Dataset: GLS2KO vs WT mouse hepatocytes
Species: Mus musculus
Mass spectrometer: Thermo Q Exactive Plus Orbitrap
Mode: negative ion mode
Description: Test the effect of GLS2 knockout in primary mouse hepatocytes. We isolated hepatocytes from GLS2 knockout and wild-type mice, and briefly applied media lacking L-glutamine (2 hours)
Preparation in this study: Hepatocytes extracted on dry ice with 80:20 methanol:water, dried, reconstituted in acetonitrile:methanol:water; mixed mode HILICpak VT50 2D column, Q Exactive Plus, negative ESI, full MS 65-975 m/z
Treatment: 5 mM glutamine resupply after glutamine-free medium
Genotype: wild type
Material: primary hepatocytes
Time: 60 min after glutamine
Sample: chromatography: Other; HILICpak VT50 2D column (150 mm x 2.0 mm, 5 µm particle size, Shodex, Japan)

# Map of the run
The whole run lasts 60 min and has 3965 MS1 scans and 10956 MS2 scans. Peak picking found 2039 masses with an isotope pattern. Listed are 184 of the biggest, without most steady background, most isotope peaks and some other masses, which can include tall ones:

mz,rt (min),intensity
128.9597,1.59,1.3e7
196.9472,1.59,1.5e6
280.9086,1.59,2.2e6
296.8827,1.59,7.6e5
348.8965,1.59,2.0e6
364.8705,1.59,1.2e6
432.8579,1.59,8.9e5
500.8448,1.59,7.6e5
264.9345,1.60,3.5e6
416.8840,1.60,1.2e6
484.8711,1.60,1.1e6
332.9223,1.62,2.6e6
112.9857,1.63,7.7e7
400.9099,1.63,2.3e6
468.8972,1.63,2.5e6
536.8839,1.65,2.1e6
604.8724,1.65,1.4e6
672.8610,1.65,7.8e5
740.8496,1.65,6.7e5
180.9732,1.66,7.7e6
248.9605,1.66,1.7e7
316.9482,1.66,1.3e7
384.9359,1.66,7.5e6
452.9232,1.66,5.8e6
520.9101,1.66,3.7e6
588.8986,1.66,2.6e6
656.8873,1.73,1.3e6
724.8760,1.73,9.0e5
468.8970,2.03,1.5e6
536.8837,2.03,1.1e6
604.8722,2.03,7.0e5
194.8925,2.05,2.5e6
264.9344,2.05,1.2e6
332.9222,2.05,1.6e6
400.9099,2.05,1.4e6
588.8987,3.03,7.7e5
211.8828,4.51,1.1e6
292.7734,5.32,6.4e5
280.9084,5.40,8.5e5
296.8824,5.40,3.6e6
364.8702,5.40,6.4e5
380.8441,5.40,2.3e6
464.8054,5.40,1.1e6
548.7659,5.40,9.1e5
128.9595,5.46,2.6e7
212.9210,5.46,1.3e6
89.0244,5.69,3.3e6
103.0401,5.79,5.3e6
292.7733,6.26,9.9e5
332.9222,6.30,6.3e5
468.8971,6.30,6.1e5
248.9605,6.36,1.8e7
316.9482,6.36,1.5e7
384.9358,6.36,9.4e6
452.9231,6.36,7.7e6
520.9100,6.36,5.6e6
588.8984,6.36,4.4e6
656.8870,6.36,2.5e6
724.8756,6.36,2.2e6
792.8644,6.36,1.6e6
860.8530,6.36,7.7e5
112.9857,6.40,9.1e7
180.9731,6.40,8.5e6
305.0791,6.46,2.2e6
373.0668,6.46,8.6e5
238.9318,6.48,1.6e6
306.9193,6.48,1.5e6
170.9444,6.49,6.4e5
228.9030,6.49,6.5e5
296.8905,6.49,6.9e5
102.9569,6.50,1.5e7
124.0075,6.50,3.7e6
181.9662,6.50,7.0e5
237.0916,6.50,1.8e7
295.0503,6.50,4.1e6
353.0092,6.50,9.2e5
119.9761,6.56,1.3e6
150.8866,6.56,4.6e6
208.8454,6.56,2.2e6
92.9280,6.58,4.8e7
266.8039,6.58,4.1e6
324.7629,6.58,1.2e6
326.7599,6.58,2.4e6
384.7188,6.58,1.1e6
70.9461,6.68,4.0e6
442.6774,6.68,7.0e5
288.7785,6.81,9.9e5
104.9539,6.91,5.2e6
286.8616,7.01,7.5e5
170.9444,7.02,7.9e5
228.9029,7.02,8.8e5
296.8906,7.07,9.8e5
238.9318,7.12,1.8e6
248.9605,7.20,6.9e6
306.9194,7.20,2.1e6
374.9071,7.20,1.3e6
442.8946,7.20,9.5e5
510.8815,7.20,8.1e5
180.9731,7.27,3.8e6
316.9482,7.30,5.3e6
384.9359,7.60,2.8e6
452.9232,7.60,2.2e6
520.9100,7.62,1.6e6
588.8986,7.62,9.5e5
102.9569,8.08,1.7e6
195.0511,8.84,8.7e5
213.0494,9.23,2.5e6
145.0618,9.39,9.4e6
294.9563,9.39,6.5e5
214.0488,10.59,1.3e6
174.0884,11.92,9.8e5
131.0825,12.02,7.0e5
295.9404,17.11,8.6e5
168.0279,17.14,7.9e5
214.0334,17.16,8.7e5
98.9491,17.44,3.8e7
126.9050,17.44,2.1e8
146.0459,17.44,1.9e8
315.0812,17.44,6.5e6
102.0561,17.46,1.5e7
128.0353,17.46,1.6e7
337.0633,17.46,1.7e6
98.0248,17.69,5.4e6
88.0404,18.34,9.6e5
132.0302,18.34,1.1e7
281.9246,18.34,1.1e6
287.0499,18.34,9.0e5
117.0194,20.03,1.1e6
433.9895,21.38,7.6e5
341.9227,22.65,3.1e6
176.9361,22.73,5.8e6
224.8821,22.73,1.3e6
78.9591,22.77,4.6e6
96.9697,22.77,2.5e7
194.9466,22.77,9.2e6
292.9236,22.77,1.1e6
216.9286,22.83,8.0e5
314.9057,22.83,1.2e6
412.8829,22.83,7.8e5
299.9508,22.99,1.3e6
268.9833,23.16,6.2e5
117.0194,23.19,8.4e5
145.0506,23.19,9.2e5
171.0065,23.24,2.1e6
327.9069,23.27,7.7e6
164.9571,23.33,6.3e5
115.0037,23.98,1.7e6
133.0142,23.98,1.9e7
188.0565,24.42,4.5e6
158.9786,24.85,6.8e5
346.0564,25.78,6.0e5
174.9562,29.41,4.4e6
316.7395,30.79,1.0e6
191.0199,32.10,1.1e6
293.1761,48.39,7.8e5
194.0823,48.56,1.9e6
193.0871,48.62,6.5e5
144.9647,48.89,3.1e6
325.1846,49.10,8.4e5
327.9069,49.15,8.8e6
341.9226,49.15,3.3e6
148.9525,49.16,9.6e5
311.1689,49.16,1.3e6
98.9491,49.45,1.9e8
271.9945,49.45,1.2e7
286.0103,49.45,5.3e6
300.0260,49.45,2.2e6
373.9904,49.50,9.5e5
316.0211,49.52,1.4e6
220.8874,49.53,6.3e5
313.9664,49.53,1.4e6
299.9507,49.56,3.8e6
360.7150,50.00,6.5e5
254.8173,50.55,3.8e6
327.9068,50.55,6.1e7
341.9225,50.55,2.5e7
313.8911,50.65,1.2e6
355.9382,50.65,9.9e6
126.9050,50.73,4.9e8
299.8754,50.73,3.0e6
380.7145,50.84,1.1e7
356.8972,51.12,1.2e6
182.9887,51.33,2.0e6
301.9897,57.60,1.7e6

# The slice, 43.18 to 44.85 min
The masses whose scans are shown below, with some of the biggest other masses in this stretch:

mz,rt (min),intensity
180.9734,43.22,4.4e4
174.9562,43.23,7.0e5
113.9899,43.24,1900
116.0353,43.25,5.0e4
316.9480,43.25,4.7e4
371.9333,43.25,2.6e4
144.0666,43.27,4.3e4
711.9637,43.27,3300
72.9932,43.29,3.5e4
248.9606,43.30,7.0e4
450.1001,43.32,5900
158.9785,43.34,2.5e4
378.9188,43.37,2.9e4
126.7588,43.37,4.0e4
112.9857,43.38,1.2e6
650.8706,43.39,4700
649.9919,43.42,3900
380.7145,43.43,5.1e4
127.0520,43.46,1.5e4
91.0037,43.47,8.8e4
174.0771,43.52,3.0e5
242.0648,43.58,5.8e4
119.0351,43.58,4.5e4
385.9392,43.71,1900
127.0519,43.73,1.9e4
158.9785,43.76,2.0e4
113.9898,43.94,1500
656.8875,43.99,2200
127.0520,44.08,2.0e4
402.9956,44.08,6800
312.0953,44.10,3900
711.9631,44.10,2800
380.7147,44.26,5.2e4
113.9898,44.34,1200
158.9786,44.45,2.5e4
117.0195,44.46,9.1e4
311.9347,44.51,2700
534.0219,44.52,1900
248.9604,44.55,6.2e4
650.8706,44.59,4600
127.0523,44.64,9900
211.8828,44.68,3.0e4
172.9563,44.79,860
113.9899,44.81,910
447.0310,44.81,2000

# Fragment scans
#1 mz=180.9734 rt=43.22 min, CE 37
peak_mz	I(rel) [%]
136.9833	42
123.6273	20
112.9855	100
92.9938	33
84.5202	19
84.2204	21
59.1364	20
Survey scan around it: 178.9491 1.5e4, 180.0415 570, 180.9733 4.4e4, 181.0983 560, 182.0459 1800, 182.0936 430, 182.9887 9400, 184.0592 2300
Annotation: Likely inorganic or metal-containing ion. (p = 0.80)

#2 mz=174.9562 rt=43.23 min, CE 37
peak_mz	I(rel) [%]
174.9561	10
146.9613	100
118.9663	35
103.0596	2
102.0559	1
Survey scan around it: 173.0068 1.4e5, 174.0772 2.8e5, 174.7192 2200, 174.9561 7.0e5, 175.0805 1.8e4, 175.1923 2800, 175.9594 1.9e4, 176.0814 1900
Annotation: Likely inorganic or metal-containing ion. (p = 0.80)

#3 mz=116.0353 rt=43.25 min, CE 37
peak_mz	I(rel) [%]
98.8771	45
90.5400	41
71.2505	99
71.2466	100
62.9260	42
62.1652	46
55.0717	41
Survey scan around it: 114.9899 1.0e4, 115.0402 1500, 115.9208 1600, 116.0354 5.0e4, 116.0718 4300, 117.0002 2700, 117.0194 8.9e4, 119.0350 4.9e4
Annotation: Composition C4H6NO3-; not identified further. Much of the strong signal is not assigned to this ion.

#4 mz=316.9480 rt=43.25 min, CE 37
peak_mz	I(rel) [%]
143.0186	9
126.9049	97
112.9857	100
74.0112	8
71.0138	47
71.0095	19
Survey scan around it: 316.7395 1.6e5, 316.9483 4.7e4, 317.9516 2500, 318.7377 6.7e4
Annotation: Likely inorganic or metal-containing ion. (p = 0.80) The spectrum may be mixed.

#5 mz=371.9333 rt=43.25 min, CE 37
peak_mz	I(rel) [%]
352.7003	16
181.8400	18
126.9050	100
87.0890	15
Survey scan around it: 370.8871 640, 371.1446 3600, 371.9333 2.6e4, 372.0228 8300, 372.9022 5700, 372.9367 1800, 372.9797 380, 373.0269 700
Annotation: Likely inorganic or metal-containing ion. (p = 0.65)

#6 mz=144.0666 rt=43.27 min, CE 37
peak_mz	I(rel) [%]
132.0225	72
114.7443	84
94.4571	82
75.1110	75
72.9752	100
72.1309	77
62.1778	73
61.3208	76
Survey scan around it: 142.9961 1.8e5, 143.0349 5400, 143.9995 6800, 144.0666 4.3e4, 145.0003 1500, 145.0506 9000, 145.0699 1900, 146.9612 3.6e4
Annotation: Composition C6H10NO3-; not identified further. This scan alone may not settle the call. Much of the strong signal is not assigned to this ion.

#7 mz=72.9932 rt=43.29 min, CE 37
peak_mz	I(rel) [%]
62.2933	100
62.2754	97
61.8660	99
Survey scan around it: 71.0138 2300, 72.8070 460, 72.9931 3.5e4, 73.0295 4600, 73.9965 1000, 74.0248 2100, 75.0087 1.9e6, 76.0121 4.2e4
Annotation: Composition C2HO3-; not identified further. This scan alone may not settle the call. Much of the strong signal is not assigned to this ion.

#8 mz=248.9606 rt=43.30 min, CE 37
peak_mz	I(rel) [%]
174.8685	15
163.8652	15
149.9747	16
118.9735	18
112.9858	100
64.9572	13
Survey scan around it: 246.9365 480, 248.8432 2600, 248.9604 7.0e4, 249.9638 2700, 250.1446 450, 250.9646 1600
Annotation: Likely inorganic or metal-containing ion. (p = 0.65)

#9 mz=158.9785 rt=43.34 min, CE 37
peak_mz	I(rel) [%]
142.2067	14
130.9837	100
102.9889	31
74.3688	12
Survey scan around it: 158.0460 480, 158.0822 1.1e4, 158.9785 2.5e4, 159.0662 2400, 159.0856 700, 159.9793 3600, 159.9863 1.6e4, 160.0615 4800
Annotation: Reads as magnesium adduct ion (MgC3H3O6-). (p = 0.86)

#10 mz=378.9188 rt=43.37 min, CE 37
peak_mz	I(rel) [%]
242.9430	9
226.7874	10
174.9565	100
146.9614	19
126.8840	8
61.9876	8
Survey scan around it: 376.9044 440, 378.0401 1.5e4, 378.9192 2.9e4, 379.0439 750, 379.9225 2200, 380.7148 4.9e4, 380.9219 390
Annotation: Likely inorganic or metal-containing ion. (p = 0.80)

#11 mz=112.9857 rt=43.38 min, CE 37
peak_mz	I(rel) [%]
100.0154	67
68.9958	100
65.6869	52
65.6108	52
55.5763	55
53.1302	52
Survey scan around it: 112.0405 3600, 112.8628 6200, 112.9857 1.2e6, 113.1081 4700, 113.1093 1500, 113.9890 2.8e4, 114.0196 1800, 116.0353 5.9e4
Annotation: Precursor loses CO2 to 68.9958. Composition C2F3O2-; not identified further. This scan alone may not settle the call. Much of the strong signal is not assigned to this ion.

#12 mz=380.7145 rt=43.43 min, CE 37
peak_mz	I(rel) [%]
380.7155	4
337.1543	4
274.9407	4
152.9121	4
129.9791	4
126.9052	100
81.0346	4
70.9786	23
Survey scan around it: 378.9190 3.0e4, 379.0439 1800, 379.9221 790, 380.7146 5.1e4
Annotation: Likely inorganic or metal-containing ion. (p = 0.65)

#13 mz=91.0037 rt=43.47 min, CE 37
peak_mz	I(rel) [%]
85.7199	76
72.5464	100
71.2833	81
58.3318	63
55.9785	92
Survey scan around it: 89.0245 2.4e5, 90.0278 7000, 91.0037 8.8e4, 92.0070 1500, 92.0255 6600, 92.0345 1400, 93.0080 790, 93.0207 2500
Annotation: Composition C2H3O4-; not identified further. Another ion of the same compound would help confirm this. Much of the strong signal is not assigned to this ion.

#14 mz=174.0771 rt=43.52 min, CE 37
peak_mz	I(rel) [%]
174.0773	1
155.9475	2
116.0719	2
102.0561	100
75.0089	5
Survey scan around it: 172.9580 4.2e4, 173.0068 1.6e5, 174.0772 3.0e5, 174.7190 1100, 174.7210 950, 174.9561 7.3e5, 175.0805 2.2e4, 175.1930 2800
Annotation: Ion C7H12NO4-, likely [M-H]- of C7H13NO4; structure open. (p = 0.98) Class: Carboxylic acids and derivatives.

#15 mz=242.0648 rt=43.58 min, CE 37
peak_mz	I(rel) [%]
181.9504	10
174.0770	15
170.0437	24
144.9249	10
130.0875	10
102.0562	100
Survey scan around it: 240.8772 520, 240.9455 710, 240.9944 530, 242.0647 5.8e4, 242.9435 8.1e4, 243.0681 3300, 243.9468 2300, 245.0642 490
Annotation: Ion C8H13NNaO6-, likely [M-H+HCOONa]- of C7H13NO4; structure open. (p = 0.92) Class: Carboxylic acids and derivatives. Another ion of the same compound would help confirm this.

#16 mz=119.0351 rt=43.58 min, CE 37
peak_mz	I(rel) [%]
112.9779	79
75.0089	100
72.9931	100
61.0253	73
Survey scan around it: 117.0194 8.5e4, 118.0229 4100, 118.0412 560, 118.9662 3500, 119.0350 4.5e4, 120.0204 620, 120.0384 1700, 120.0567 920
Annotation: Composition C4H7O4-; not identified further. (p = 1.00)

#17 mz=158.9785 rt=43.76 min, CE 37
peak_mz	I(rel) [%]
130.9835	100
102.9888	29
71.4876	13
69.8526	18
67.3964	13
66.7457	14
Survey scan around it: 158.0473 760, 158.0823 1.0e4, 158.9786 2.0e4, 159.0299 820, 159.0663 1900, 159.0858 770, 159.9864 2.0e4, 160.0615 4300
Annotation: Reads as magnesium adduct ion (MgC3H3O6-). (p = 0.86)

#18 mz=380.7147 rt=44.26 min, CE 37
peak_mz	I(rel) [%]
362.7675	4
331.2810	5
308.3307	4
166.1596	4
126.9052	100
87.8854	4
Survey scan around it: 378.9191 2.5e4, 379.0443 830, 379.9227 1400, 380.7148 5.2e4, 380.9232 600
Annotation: Likely inorganic or metal-containing ion. (p = 0.65)

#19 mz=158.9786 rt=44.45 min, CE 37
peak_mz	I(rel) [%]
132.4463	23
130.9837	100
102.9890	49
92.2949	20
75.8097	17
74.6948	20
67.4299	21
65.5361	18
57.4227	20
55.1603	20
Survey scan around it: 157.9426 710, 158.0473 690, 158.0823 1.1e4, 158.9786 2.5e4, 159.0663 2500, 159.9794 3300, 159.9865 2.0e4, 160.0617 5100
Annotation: Reads as magnesium adduct ion (MgC3H3O6-). (p = 0.86)

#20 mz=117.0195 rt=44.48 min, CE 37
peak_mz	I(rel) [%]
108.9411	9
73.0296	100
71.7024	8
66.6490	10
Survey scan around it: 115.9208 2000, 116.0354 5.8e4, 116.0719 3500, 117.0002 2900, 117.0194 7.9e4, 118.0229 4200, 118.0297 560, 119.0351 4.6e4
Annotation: Precursor loses CO2 to 73.0296. Ion C4H5O4-, likely [M-H]- of C4H6O4; structure open. This scan alone may not settle the call. (p = 0.76).
Ranked candidates for C4H6O4 [M-H]-: 4-hydroxyoxetane-2-carboxylic acid, O=C(O)C1CC(O)O1: 0.14; CC(O)C(=O)C(=O)O: 0.04; 2-hydroxy-3-methyloxirane-2-carboxylic acid, CC1OC1(O)C(=O)O: 0.03; not listed: 0.79

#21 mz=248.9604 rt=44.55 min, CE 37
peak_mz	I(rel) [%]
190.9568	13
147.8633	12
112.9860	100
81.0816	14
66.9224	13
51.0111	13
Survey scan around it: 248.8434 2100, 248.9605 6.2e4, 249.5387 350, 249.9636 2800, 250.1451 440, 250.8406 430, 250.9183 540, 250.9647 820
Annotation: Likely inorganic or metal-containing ion. (p = 0.65)

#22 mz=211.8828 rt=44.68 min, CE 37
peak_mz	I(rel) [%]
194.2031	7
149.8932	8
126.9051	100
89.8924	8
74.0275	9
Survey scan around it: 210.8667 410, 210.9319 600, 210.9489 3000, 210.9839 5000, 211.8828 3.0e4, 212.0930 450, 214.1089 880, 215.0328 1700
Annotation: Likely inorganic or metal-containing ion. (p = 0.65)

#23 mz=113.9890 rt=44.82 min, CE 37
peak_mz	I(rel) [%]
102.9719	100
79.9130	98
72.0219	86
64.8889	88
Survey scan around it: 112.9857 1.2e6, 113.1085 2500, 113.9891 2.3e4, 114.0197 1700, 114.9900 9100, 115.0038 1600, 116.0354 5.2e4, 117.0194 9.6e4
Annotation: Likely inorganic or metal-containing ion. (p = 0.65)

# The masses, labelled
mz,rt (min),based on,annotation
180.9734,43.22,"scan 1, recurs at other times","probably an inorganic or metal-containing ion (perhaps background, or a peak's tail)"
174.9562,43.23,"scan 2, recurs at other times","probably an inorganic or metal-containing ion (perhaps background, or a peak's tail)"
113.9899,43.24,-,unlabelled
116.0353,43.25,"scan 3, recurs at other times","probably C4H6NO3- (the spectrum may be mixed) (perhaps background, or a peak's tail)"
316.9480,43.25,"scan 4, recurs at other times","probably an inorganic or metal-containing ion (perhaps background, or a peak's tail)"
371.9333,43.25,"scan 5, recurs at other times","probably an inorganic or metal-containing ion (perhaps background, or a peak's tail)"
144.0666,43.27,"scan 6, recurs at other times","probably C6H10NO3- (the spectrum may be mixed) (perhaps background, or a peak's tail)"
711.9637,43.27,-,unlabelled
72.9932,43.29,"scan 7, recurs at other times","probably C2HO3- (the spectrum may be mixed) (perhaps background, or a peak's tail)"
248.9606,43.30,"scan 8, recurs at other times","probably an inorganic or metal-containing ion (perhaps background, or a peak's tail)"
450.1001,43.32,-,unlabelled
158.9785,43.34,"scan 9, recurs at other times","probably a magnesium adduct ion (perhaps background, or a peak's tail)"
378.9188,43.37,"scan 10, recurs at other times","probably an inorganic or metal-containing ion (perhaps background, or a peak's tail)"
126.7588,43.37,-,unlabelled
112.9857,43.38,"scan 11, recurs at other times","probably C2F3O2- (the spectrum may be mixed) (perhaps background, or a peak's tail)"
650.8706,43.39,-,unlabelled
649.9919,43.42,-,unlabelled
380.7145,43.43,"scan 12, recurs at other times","probably an inorganic or metal-containing ion (perhaps background, or a peak's tail)"
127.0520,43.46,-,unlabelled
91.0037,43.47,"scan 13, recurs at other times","probably C2H3O4- (the spectrum may be mixed) (perhaps background, or a peak's tail)"
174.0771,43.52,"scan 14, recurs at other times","probably C7H13NO4 [M-H]- (perhaps background, or a peak's tail)"
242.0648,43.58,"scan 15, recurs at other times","probably C7H13NO4 [M-H+HCOONa]- (perhaps background, or a peak's tail)"
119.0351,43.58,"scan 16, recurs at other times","C4H7O4- (perhaps background, or a peak's tail)"
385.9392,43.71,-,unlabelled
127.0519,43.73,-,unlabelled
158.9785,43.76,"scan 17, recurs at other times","probably a magnesium adduct ion (perhaps background, or a peak's tail)"
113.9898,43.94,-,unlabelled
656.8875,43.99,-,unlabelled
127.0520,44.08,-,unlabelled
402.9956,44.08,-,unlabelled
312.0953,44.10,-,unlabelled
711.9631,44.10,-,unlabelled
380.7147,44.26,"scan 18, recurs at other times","probably an inorganic or metal-containing ion (perhaps background, or a peak's tail)"
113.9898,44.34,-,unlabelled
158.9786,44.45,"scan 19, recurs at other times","probably a magnesium adduct ion (perhaps background, or a peak's tail)"
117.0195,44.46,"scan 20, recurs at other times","probably C4H6O4 [M-H]- (perhaps background, or a peak's tail)"
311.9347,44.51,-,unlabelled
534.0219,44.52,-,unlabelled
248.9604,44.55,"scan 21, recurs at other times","probably an inorganic or metal-containing ion (perhaps background, or a peak's tail)"
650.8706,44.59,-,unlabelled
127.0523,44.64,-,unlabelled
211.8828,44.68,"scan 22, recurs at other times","probably an inorganic or metal-containing ion (perhaps background, or a peak's tail)"
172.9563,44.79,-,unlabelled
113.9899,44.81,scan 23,probably an inorganic or metal-containing ion
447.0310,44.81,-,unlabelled